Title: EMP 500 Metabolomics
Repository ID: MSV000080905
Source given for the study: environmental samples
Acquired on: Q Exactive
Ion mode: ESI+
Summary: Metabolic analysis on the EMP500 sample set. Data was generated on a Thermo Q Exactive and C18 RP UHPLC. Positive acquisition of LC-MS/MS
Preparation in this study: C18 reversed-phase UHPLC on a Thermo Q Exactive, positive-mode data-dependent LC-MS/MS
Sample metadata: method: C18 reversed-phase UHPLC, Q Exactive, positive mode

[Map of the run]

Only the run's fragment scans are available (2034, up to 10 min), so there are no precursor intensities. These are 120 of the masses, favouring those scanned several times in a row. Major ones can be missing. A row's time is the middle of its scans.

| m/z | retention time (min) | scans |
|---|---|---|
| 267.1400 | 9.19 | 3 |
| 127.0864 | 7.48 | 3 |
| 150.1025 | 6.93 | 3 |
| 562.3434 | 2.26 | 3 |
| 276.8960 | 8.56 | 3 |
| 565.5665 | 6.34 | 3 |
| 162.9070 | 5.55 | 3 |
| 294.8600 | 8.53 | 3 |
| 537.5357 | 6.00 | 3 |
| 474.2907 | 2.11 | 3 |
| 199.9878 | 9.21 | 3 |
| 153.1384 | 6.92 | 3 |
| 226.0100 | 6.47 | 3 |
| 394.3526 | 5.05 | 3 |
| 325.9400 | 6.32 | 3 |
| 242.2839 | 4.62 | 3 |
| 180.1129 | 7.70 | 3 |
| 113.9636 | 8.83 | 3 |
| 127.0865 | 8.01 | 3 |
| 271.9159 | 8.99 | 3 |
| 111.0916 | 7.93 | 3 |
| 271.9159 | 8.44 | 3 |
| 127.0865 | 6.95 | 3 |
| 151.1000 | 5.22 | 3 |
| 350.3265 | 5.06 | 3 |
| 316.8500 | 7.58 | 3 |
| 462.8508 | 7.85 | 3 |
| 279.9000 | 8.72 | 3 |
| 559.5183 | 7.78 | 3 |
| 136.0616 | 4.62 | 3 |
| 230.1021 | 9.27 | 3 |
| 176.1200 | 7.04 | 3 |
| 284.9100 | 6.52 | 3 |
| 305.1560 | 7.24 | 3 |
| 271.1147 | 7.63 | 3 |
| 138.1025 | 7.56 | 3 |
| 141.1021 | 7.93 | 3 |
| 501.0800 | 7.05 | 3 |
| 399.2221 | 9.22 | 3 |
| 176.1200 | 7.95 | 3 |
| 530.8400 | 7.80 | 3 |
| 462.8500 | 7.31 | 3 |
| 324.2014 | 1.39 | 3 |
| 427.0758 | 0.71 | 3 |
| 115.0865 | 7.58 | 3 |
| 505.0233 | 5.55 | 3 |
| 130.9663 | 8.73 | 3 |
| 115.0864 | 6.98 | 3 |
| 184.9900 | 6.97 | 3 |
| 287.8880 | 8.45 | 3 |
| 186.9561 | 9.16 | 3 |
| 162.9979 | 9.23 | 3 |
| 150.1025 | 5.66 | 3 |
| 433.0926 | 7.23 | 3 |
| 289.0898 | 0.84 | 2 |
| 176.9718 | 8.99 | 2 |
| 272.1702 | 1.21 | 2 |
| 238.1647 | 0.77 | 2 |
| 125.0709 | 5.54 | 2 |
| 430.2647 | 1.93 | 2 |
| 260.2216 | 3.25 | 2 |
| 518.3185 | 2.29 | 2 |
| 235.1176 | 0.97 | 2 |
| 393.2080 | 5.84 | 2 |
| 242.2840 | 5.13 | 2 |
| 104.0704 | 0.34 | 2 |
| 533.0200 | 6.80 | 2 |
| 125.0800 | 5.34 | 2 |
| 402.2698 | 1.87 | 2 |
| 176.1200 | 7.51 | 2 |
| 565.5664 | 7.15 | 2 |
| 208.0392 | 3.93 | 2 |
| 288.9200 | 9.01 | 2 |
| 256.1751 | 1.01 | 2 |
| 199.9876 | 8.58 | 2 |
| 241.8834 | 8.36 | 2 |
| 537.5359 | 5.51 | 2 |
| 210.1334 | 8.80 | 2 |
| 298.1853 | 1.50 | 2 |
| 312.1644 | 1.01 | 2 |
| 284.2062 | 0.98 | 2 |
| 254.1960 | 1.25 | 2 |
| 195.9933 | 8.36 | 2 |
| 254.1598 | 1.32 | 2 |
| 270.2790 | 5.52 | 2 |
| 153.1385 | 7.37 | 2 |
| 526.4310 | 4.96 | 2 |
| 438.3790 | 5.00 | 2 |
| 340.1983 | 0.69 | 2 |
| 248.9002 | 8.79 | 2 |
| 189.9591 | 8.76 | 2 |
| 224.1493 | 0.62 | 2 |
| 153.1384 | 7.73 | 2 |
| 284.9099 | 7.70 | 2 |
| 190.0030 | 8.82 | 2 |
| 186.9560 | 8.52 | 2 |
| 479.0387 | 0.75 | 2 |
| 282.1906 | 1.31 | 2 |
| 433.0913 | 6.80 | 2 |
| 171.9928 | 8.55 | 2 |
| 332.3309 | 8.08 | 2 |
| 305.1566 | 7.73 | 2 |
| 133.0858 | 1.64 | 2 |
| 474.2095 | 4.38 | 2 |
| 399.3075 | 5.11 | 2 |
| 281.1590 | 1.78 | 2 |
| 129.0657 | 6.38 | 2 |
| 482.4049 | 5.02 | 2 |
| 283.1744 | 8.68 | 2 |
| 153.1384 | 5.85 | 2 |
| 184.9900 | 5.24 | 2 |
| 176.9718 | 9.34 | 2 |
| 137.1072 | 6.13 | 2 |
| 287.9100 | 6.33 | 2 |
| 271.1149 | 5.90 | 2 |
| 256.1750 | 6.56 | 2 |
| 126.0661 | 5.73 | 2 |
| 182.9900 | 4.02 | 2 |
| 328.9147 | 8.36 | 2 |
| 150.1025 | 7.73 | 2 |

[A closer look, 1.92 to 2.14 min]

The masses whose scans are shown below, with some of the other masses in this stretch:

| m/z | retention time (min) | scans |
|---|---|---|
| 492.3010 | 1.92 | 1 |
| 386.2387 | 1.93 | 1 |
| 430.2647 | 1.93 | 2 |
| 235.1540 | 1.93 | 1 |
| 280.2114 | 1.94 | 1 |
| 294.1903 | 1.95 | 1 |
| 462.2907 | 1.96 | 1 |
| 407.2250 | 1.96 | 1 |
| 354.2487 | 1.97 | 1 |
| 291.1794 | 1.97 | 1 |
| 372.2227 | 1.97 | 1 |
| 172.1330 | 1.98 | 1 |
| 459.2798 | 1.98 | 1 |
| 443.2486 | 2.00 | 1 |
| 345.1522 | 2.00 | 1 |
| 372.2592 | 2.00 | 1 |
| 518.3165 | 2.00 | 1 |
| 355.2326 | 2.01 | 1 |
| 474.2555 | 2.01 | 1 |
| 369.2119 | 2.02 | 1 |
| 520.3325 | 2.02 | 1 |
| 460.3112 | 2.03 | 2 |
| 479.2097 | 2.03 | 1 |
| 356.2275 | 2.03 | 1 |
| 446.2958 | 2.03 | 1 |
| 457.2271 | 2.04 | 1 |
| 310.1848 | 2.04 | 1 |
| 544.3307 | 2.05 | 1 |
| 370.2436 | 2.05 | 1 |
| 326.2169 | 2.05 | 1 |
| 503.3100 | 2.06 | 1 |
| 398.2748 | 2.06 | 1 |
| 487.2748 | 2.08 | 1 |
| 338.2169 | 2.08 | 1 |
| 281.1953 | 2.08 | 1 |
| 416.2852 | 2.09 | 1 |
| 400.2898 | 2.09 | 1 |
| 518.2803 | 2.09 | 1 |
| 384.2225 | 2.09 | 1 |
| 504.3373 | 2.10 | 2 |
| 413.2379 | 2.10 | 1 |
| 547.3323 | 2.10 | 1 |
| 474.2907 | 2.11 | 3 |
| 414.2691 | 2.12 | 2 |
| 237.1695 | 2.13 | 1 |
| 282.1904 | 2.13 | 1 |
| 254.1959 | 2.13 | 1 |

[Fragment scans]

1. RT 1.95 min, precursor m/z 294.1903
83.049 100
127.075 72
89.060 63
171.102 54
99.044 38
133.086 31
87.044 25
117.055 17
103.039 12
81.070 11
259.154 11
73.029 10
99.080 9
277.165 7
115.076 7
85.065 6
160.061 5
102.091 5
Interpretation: Ion formula probably C13H28NO6+.
Annotated peaks:
- m/z 73.029 C3H5O2+
- m/z 81.070 C6H9+
- m/z 83.049 C5H7O+
- m/z 85.065 C5H9O+
- m/z 87.044 C4H7O2+
- m/z 89.060 C4H9O2+
- m/z 99.044 C5H7O2+
- m/z 99.080 C6H11O+
- m/z 102.091 C5H12NO+
- m/z 103.039 C4H7O3+
- m/z 115.076 C6H11O2+
- m/z 117.055 C5H9O3+
- m/z 127.075 C7H11O2+
- m/z 160.061 C6H10NO4+
- m/z 259.154 C13H23O5+ (loss of H2O + NH3)
- m/z 277.165 C13H25O6+ (loss of NH3)

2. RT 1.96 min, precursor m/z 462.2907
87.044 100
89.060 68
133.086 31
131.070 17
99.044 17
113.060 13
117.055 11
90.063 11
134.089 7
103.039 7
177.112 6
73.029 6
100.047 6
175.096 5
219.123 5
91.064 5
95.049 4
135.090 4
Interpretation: C19H44NO11+; most likely C19H40O11 as [M+NH4]+. No structure assigned.
Possible structures for C19H40O11 [M+NH4]+ (probability):
- COC(O)COCCOCCOCCOCCOCCOCCOCCOCCO (41%)
- OCCOCCOCCOCCOCCOCCOCCOCCOCCOCO (14%)
- none of these (45%)
Annotated peaks:
- m/z 73.029 C3H5O2+
- m/z 87.044 C4H7O2+
- m/z 89.060 C4H9O2+
- m/z 95.049 C6H7O+
- m/z 99.044 C5H7O2+
- m/z 103.039 C4H7O3+
- m/z 113.060 C6H9O2+
- m/z 117.055 C5H9O3+
- m/z 131.070 C6H11O3+
- m/z 175.096 C8H15O4+
- m/z 177.112 C8H17O4+
- m/z 219.123 C10H19O5+

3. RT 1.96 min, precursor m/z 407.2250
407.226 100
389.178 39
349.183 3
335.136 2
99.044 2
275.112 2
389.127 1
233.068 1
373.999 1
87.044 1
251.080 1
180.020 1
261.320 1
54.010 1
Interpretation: Ion formula C17H36NaO9+; adduct and structure open. This ion alone may not settle the call.

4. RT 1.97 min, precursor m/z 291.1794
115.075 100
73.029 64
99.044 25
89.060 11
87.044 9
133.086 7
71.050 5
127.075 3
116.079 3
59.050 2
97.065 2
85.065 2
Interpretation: Ion formula probably C14H27O6+. This ion alone may not settle the call.
Annotated peaks:
- m/z 71.050 C4H7O+
- m/z 73.029 C3H5O2+
- m/z 87.044 C4H7O2+
- m/z 89.060 C4H9O2+
- m/z 99.044 C5H7O2+
- m/z 115.075 C6H11O2+

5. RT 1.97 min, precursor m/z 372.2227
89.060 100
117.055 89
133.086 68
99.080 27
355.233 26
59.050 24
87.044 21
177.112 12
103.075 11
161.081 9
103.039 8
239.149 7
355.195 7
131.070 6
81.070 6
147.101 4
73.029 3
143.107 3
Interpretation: Likely COC(=O)COCCOCCOCCOCCOCCOCCO (C15H30O9, [M+NH4]+). Class: Carboxylic acids and derivatives.
Possible structures for C15H30O9 [M+NH4]+ (probability):
- COC(=O)COCCOCCOCCOCCOCCOCCO (70%)
- O=C(O)CCOCCOCCOCCOCCOCCOCCO (5%)
- none of these (25%)
Annotated peaks:
- m/z 59.050 C3H7O+
- m/z 81.070 C6H9+
- m/z 87.044 C4H7O2+
- m/z 89.060 C4H9O2+ (piece *CCOCCO)
- m/z 99.080 C6H11O+
- m/z 103.039 C4H7O3+
- m/z 103.075 C5H11O2+
- m/z 117.055 C5H9O3+
- m/z 131.070 C6H11O3+
- m/z 161.081 C7H13O4+
- m/z 177.112 C8H17O4+ (piece *CCOCCOCCOCCO)
- m/z 239.149 C10H23O6+
- m/z 355.195 C15H31O9+ (loss of NH3)

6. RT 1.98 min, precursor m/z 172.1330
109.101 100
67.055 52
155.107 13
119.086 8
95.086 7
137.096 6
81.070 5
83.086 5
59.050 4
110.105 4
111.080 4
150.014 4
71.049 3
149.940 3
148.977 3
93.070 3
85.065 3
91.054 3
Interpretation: Ion formula C9H18NO2+; adduct and structure open.
Annotated peaks:
- m/z 59.050 C3H7O+
- m/z 67.055 C5H7+
- m/z 81.070 C6H9+ (loss of C3H9NO2)
- m/z 83.086 C6H11+ (loss of C3H7NO2)
- m/z 95.086 C7H11+ (loss of C2H7NO2)
- m/z 109.101 C8H13+ (loss of CH5NO2)
- m/z 111.080 C7H11O+ (loss of C2H7NO)
- m/z 119.086 C9H11+ (loss of 2 H2O + NH3)
- m/z 137.096 C9H13O+ (loss of H2O + NH3)
- m/z 155.107 C9H15O2+ (loss of NH3)

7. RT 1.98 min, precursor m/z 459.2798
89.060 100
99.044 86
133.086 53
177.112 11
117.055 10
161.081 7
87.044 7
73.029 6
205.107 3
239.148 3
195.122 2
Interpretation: Likely decaethylene glycol, OCCOCCOCCOCCOCCOCCOCCOCCOCCOCCO (C20H42O11, [M+H]+).
Possible structures for C20H42O11 [M+H]+ (probability):
- decaethylene glycol, OCCOCCOCCOCCOCCOCCOCCOCCOCCOCCO (76%)
- none of these (24%)
Annotated peaks:
- m/z 73.029 C3H5O2+
- m/z 87.044 C4H7O2+
- m/z 89.060 C4H9O2+ (piece *CCOCCO)
- m/z 99.044 C5H7O2+
- m/z 117.055 C5H9O3+
- m/z 161.081 C7H13O4+
- m/z 177.112 C8H17O4+ (piece *CCOCCOCCOCCO)

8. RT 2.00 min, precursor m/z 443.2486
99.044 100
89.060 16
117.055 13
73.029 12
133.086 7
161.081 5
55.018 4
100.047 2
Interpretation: C19H39O11+; most likely C19H38O11 as [M+H]+. No structure assigned.
Annotated peaks:
- m/z 73.029 C3H5O2+
- m/z 89.060 C4H9O2+
- m/z 99.044 C5H7O2+
- m/z 117.055 C5H9O3+
- m/z 161.081 C7H13O4+

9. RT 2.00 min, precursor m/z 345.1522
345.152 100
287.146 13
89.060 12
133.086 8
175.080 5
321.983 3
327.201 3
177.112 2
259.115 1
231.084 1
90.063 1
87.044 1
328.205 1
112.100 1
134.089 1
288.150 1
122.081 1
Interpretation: C14H26NaO8+; most likely C14H26O8 as [M+Na]+. No structure assigned. This ion alone may not settle the call.
Annotated peaks:
- m/z 87.044 C4H7O2+
- m/z 89.060 C4H9O2+
- m/z 177.112 C8H17O4+
- m/z 231.084 C8H16NaO6+
- m/z 259.115 C10H20NaO6+ (loss of C4H6O2)
- m/z 287.146 C12H24NaO6+ (loss of C2H2O2)
- m/z 345.152 precursor

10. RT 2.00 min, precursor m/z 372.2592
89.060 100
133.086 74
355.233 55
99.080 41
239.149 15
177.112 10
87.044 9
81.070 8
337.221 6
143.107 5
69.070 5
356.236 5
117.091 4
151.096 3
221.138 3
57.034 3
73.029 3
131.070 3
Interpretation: C16H38NO8+; most likely C16H34O8 as [M+NH4]+. No structure assigned.
Annotated peaks:
- m/z 69.070 C5H9+
- m/z 81.070 C6H9+
- m/z 87.044 C4H7O2+
- m/z 89.060 C4H9O2+
- m/z 99.080 C6H11O+
- m/z 143.107 C8H15O2+
- m/z 177.112 C8H17O4+
- m/z 239.149 C10H23O6+
- m/z 337.221 C16H33O7+ (loss of H2O + NH3)
- m/z 355.233 C16H35O8+ (loss of NH3)

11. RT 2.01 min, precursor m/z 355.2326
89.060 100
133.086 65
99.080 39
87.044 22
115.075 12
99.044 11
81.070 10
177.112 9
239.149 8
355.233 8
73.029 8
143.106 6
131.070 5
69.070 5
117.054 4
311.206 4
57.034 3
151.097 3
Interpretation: Appears at about the same time as scan 10, and the two masses fit one molecule, C16H34O8, as [M+NH4]+ there and [M+H]+ here. The ion is then C16H35O8+.
Annotated peaks:
- m/z 69.070 C5H9+
- m/z 73.029 C3H5O2+
- m/z 81.070 C6H9+
- m/z 87.044 C4H7O2+
- m/z 89.060 C4H9O2+
- m/z 99.044 C5H7O2+
- m/z 99.080 C6H11O+
- m/z 115.075 C6H11O2+
- m/z 117.054 C5H9O3+
- m/z 131.070 C6H11O3+
- m/z 143.106 C8H15O2+
- m/z 177.112 C8H17O4+
- m/z 239.149 C10H23O6+
- m/z 355.233 precursor

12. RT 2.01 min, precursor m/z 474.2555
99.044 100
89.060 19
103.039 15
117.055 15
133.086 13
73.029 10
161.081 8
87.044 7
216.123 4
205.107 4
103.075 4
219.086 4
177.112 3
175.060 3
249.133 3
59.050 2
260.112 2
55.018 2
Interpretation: C19H40NO12+; most likely C19H36O12 as [M+NH4]+. No structure assigned.
Annotated peaks:
- m/z 73.029 C3H5O2+
- m/z 87.044 C4H7O2+
- m/z 89.060 C4H9O2+
- m/z 99.044 C5H7O2+
- m/z 103.039 C4H7O3+
- m/z 117.055 C5H9O3+
- m/z 161.081 C7H13O4+
- m/z 216.123 C10H18NO4+

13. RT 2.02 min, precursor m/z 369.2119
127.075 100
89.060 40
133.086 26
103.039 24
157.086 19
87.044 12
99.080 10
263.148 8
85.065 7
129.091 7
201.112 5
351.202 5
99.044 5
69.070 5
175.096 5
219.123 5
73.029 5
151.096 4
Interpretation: C16H33O9+; most likely C16H32O9 as [M+H]+. No structure assigned.
Annotated peaks:
- m/z 69.070 C5H9+
- m/z 73.029 C3H5O2+
- m/z 85.065 C5H9O+
- m/z 87.044 C4H7O2+
- m/z 89.060 C4H9O2+
- m/z 99.044 C5H7O2+
- m/z 99.080 C6H11O+
- m/z 103.039 C4H7O3+
- m/z 127.075 C7H11O2+
- m/z 129.091 C7H13O2+
- m/z 157.086 C8H13O3+
- m/z 175.096 C8H15O4+
- m/z 201.112 C10H17O4+
- m/z 219.123 C10H19O5+
- m/z 263.148 C12H23O6+
- m/z 351.202 C16H31O8+ (loss of H2O)

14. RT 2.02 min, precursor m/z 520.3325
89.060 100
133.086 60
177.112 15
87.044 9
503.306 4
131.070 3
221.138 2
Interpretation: undecaethylene glycol, C22H46O12, [M+NH4]+, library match (level 2). SMILES OCCOCCOCCOCCOCCOCCOCCOCCOCCOCCOCCO.
Annotated peaks:
- m/z 87.044 C4H7O2+
- m/z 89.060 C4H9O2+ (piece *CCOCCO)
- m/z 131.070 C6H11O3+
- m/z 177.112 C8H17O4+ (piece *CCOCCOCCOCCO)
- m/z 221.138 C10H21O5+ (piece *CCOCCOCCOCCOCCO)
- m/z 503.306 C22H47O12+ (loss of NH3)

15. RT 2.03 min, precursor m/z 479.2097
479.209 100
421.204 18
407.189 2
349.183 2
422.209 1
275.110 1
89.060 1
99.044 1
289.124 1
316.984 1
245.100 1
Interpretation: Appears at about the same time as scan 12, and together they fit one molecule, C19H36O12, as [M+NH4]+ there and [M+Na]+ here. So this ion is probably C19H36NaO12+.
Annotated peaks:
- m/z 89.060 C4H9O2+
- m/z 275.110 C10H20NaO7+
- m/z 349.183 C14H30NaO8+
- m/z 421.204 C17H34NaO10+ (loss of C2H2O2)
- m/z 479.209 precursor

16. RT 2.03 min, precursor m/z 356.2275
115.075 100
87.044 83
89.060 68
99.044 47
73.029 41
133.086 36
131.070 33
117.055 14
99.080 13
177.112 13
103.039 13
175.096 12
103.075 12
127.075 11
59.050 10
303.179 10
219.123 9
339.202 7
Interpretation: C15H34NO8+; most likely C15H30O8 as [M+NH4]+. No structure assigned.
Annotated peaks:
- m/z 59.050 C3H7O+
- m/z 73.029 C3H5O2+
- m/z 87.044 C4H7O2+
- m/z 89.060 C4H9O2+
- m/z 99.044 C5H7O2+
- m/z 99.080 C6H11O+
- m/z 103.039 C4H7O3+
- m/z 103.075 C5H11O2+
- m/z 115.075 C6H11O2+
- m/z 117.055 C5H9O3+
- m/z 127.075 C7H11O2+
- m/z 131.070 C6H11O3+
- m/z 175.096 C8H15O4+
- m/z 177.112 C8H17O4+
- m/z 303.179 C15H27O6+ (loss of 2 H2O + NH3)
- m/z 339.202 C15H31O8+ (loss of NH3)

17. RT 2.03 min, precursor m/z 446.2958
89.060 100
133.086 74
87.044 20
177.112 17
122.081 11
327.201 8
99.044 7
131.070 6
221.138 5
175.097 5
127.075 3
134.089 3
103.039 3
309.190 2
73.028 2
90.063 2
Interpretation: C19H44NO10+; most likely C19H40O10 as [M+NH4]+. No structure assigned. Class: Organooxygen compounds.
Possible structures for C19H40O10 [M+NH4]+ (probability):
- CC(O)COCCOCCOCCOCCOCCOCCOCCOCCO (27%)
- CC(CO)OCCOCCOCCOCCOCCOCCOCCOCCO (in silico) (9%)
- nonaethylene glycol monomethyl ether, COCCOCCOCCOCCOCCOCCOCCOCCOCCO (7%)
- OCCCOCCOCCOCCOCCOCCOCCOCCOCCO (in silico) (4%)
- none of these (53%)
Annotated peaks:
- m/z 87.044 C4H7O2+
- m/z 89.060 C4H9O2+
- m/z 99.044 C5H7O2+
- m/z 131.070 C6H11O3+
- m/z 175.097 C8H15O4+
- m/z 177.112 C8H17O4+
- m/z 221.138 C10H21O5+
- m/z 327.201 C14H31O8+

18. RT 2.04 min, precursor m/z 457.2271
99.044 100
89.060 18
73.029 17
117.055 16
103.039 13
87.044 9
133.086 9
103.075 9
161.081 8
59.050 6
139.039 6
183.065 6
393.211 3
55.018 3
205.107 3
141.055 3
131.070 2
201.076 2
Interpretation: C19H37O12+; most likely C19H36O12 as [M+H]+. No structure assigned.
Annotated peaks:
- m/z 59.050 C3H7O+
- m/z 73.029 C3H5O2+
- m/z 87.044 C4H7O2+
- m/z 89.060 C4H9O2+
- m/z 99.044 C5H7O2+
- m/z 103.039 C4H7O3+
- m/z 103.075 C5H11O2+
- m/z 117.055 C5H9O3+
- m/z 139.039 C7H7O3+
- m/z 161.081 C7H13O4+
- m/z 183.065 C9H11O4+

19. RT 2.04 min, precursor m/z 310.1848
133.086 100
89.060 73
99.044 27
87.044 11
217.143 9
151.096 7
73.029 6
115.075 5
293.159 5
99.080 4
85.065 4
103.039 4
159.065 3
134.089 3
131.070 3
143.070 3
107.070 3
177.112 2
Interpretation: Ion formula probably C13H28NO7+.
Annotated peaks:
- m/z 73.029 C3H5O2+
- m/z 85.065 C5H9O+
- m/z 87.044 C4H7O2+
- m/z 89.060 C4H9O2+
- m/z 99.044 C5H7O2+
- m/z 99.080 C6H11O+
- m/z 115.075 C6H11O2+
- m/z 151.096 C6H15O4+
- m/z 217.143 C11H21O4+ (loss of C2H7NO3)
- m/z 293.159 C13H25O7+ (loss of NH3)

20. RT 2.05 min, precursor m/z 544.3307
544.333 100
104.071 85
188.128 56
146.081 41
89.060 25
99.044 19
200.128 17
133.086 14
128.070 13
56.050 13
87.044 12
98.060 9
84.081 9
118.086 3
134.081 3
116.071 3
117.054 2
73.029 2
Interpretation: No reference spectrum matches. Formula candidates: C28H50NO7S+, score 0.70. The first would be C28H49NO7S as [M+H]+. Under C28H50NO7S+: assigned ions: 200.128 C10H18NO3+, 188.128 C9H18NO3+, 146.081 C6H12NO3+, 128.070 C6H10NO2+, 104.071 C4H10NO2+, 99.044 C5H7O2+, 98.060 C5H8NO+, 87.044 C4H7O2+, 84.081 C5H10N+, 56.050 C3H6N+.

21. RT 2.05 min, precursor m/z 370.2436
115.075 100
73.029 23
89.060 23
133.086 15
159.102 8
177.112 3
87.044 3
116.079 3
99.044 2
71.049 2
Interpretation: C16H36NO8+; most likely C16H32O8 as [M+NH4]+. No structure assigned.
Annotated peaks:
- m/z 73.029 C3H5O2+
- m/z 89.060 C4H9O2+
- m/z 115.075 C6H11O2+
- m/z 159.102 C8H15O3+

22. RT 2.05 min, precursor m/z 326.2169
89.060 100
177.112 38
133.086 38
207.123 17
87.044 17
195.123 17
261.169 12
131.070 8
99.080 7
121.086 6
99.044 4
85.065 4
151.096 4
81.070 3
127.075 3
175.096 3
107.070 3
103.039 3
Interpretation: C14H32NO7+; most likely C14H28O7 as [M+NH4]+. No structure assigned.
Annotated peaks:
- m/z 87.044 C4H7O2+
- m/z 89.060 C4H9O2+
- m/z 99.044 C5H7O2+
- m/z 99.080 C6H11O+
- m/z 121.086 C5H13O3+
- m/z 131.070 C6H11O3+
- m/z 177.112 C8H17O4+
- m/z 195.123 C8H19O5+
- m/z 207.123 C9H19O5+
- m/z 261.169 C13H25O5+

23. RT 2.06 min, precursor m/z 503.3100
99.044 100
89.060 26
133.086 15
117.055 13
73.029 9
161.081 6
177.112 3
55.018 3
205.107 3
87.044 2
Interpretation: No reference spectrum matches. Formula candidates: C24H49NaO7P+, score 0.43; C28H43N2O6+, score 0.38; C26H48O7P+, score 0.10. By mass alone: 117.055 C5H9O3+, 89.060 C4H9O2+, 73.029 C3H5O2+.

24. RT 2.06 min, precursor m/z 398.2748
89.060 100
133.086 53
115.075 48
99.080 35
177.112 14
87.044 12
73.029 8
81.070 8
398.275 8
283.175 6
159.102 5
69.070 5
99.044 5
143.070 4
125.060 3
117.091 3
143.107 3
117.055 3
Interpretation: C18H40NO8+; most likely C18H36O8 as [M+NH4]+. No structure assigned.
Annotated peaks:
- m/z 69.070 C5H9+
- m/z 73.029 C3H5O2+
- m/z 81.070 C6H9+
- m/z 87.044 C4H7O2+
- m/z 89.060 C4H9O2+
- m/z 99.044 C5H7O2+
- m/z 99.080 C6H11O+
- m/z 115.075 C6H11O2+
- m/z 159.102 C8H15O3+
- m/z 177.112 C8H17O4+
- m/z 283.175 C12H27O7+
- m/z 398.275 precursor

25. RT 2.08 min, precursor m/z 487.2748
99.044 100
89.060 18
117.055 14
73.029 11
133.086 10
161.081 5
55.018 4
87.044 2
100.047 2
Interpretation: Ion formula probably C21H43O12+. This ion alone may not settle the call.
Annotated peaks:
- m/z 73.029 C3H5O2+
- m/z 89.060 C4H9O2+
- m/z 99.044 C5H7O2+
- m/z 117.055 C5H9O3+
- m/z 161.081 C7H13O4+

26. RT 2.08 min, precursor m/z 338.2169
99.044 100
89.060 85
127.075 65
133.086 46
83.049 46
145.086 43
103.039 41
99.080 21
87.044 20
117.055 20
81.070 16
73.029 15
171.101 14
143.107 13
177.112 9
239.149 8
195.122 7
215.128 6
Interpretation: C15H32NO7+; most likely C15H28O7 as [M+NH4]+. No structure assigned.
Possible structures for C15H28O7 [M+NH4]+ (probability):
- C#CCOCCOCCOCCOCCOCCOCCO (26%)
- 1,4,7,10,13,16-hexaoxacyclohenicosan-17-one, O=C1CCCCOCCOCCOCCOCCOCCO1 (4%)
- none of these (70%)
Annotated peaks:
- m/z 73.029 C3H5O2+
- m/z 81.070 C6H9+
- m/z 83.049 C5H7O+
- m/z 87.044 C4H7O2+
- m/z 89.060 C4H9O2+
- m/z 99.044 C5H7O2+
- m/z 99.080 C6H11O+
- m/z 103.039 C4H7O3+
- m/z 117.055 C5H9O3+
- m/z 127.075 C7H11O2+
- m/z 143.107 C8H15O2+
- m/z 145.086 C7H13O3+
- m/z 171.101 C9H15O3+
- m/z 177.112 C8H17O4+
- m/z 195.122 C8H19O5+
- m/z 239.149 C10H23O6+ (loss of C5H9NO)

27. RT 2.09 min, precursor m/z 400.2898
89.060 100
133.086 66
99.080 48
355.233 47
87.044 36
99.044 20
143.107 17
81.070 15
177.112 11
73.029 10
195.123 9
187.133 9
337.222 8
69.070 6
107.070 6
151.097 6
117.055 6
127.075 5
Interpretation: C18H42NO8+; most likely C18H38O8 as [M+NH4]+. No structure assigned. Class: Organooxygen compounds.
Annotated peaks:
- m/z 69.070 C5H9+
- m/z 73.029 C3H5O2+
- m/z 81.070 C6H9+
- m/z 87.044 C4H7O2+
- m/z 89.060 C4H9O2+
- m/z 99.044 C5H7O2+
- m/z 99.080 C6H11O+
- m/z 107.070 C4H11O3+
- m/z 117.055 C5H9O3+
- m/z 127.075 C7H11O2+
- m/z 143.107 C8H15O2+
- m/z 151.097 C6H15O4+
- m/z 177.112 C8H17O4+
- m/z 187.133 C10H19O3+
- m/z 195.123 C8H19O5+
- m/z 337.222 C16H33O7+
- m/z 355.233 C16H35O8+ (loss of C2H7N)

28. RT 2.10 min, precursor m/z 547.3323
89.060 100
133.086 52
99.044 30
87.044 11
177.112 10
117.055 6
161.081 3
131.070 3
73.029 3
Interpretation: Likely dodecaethylene glycol, OCCOCCOCCOCCOCCOCCOCCOCCOCCOCCOCCOCCO (C24H50O13, [M+H]+).
Possible structures for C24H50O13 [M+H]+ (probability):
- dodecaethylene glycol, OCCOCCOCCOCCOCCOCCOCCOCCOCCOCCOCCOCCO (82%)
- none of these (18%)
Annotated peaks:
- m/z 87.044 C4H7O2+
- m/z 89.060 C4H9O2+ (piece *CCOCCO)
- m/z 99.044 C5H7O2+
- m/z 117.055 C5H9O3+
- m/z 177.112 C8H17O4+ (piece *CCOCCOCCOCCO)

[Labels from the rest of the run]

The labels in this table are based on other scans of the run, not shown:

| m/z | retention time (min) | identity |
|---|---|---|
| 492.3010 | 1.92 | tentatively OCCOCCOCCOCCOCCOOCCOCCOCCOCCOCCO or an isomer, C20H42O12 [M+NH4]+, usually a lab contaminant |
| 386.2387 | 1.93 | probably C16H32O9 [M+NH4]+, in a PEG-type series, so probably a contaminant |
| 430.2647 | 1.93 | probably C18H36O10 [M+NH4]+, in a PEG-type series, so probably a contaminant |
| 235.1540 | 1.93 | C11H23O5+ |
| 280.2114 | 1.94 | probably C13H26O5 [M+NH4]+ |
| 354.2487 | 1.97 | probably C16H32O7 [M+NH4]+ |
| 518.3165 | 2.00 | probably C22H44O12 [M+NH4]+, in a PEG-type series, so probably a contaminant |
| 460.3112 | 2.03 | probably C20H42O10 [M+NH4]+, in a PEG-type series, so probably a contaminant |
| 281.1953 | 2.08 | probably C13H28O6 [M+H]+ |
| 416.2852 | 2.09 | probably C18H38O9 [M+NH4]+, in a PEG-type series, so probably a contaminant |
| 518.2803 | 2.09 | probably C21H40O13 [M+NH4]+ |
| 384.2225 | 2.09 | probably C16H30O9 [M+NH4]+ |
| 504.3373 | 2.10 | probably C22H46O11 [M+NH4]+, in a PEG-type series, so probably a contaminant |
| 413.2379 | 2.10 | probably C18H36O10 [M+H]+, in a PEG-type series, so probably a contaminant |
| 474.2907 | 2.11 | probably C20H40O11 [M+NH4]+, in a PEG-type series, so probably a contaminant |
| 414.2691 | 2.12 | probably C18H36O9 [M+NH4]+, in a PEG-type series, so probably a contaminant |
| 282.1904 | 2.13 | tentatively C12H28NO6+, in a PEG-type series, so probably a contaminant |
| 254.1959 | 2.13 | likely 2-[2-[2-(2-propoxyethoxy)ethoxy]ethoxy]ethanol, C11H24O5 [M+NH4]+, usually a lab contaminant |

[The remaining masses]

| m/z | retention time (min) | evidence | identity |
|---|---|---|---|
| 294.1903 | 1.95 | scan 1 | tentatively C13H28NO6+ |
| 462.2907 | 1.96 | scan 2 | probably C19H40O11 [M+NH4]+ |
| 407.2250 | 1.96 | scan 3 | probably C17H36NaO9+ |
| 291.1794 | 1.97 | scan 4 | tentatively C14H27O6+ |
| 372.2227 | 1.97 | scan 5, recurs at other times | likely COC(=O)COCCOCCOCCOCCOCCOCCO, C15H30O9 [M+NH4]+, usually a lab contaminant (perhaps background, or a peak's tail) |
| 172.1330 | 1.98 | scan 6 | C9H18NO2+ |
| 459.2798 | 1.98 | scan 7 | likely decaethylene glycol, C20H42O11 [M+H]+, usually a lab contaminant |
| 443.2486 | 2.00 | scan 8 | probably C19H38O11 [M+H]+ |
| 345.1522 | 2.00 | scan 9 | probably C14H26O8 [M+Na]+ |
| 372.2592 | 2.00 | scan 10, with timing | probably [M+NH4]+ of the molecule that gives 355.2326 (C16H34O8), in a PEG-type series, so probably a contaminant |
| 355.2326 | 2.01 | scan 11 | probably C16H34O8 [M+H]+, in a PEG-type series, so probably a contaminant |
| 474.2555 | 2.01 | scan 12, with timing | probably [M+NH4]+ of the molecule that gives 457.2271 (C19H36O12) |
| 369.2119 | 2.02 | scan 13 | probably C16H32O9 [M+H]+, in a PEG-type series, so probably a contaminant |
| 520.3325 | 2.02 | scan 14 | putatively undecaethylene glycol, C22H46O12 [M+NH4]+, usually a lab contaminant |
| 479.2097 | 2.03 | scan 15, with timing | probably [M+Na]+ of the molecule that gives 457.2271 (C19H36O12) |
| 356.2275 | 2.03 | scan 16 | probably C15H30O8 [M+NH4]+ |
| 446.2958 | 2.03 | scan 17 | probably C19H40O10 [M+NH4]+, in a PEG-type series, so probably a contaminant |
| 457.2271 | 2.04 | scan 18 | probably C19H36O12 [M+H]+ |
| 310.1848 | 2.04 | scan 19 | tentatively C13H28NO7+ |
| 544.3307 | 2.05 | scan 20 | unknown |
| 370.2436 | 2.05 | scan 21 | probably C16H32O8 [M+NH4]+, in a PEG-type series, so probably a contaminant |
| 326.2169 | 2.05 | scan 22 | probably C14H28O7 [M+NH4]+, in a PEG-type series, so probably a contaminant |
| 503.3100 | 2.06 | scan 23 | unknown |
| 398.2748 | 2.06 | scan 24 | probably C18H36O8 [M+NH4]+ |
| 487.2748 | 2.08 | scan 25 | tentatively C21H43O12+ |
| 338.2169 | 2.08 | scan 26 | probably C15H28O7 [M+NH4]+ |
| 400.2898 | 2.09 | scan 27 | probably C18H38O8 [M+NH4]+, in a PEG-type series, so probably a contaminant |
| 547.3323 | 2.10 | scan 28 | likely dodecaethylene glycol, C24H50O13 [M+H]+, usually a lab contaminant |
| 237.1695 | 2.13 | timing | probably [M+H]+ of the molecule that gives 254.1959 (C11H24O5), usually a lab contaminant |

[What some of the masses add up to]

- At 2.01 min, 2 masses probably come from one molecule, C16H34O8, in a PEG-type series, so probably a contaminant: 355.2326 [M+H]+ and 372.2592 [M+NH4]+.
- At 2.04 min, 3 masses probably come from one molecule, C19H36O12: 457.2271 [M+H]+, 479.2097 [M+Na]+ and 474.2555 [M+NH4]+.
- At 2.13 min, 2 masses probably come from one molecule, likely 2-[2-[2-(2-propoxyethoxy)ethoxy]ethoxy]ethanol (C11H24O5), usually a lab contaminant: 254.1959 [M+NH4]+ and 237.1695 [M+H]+.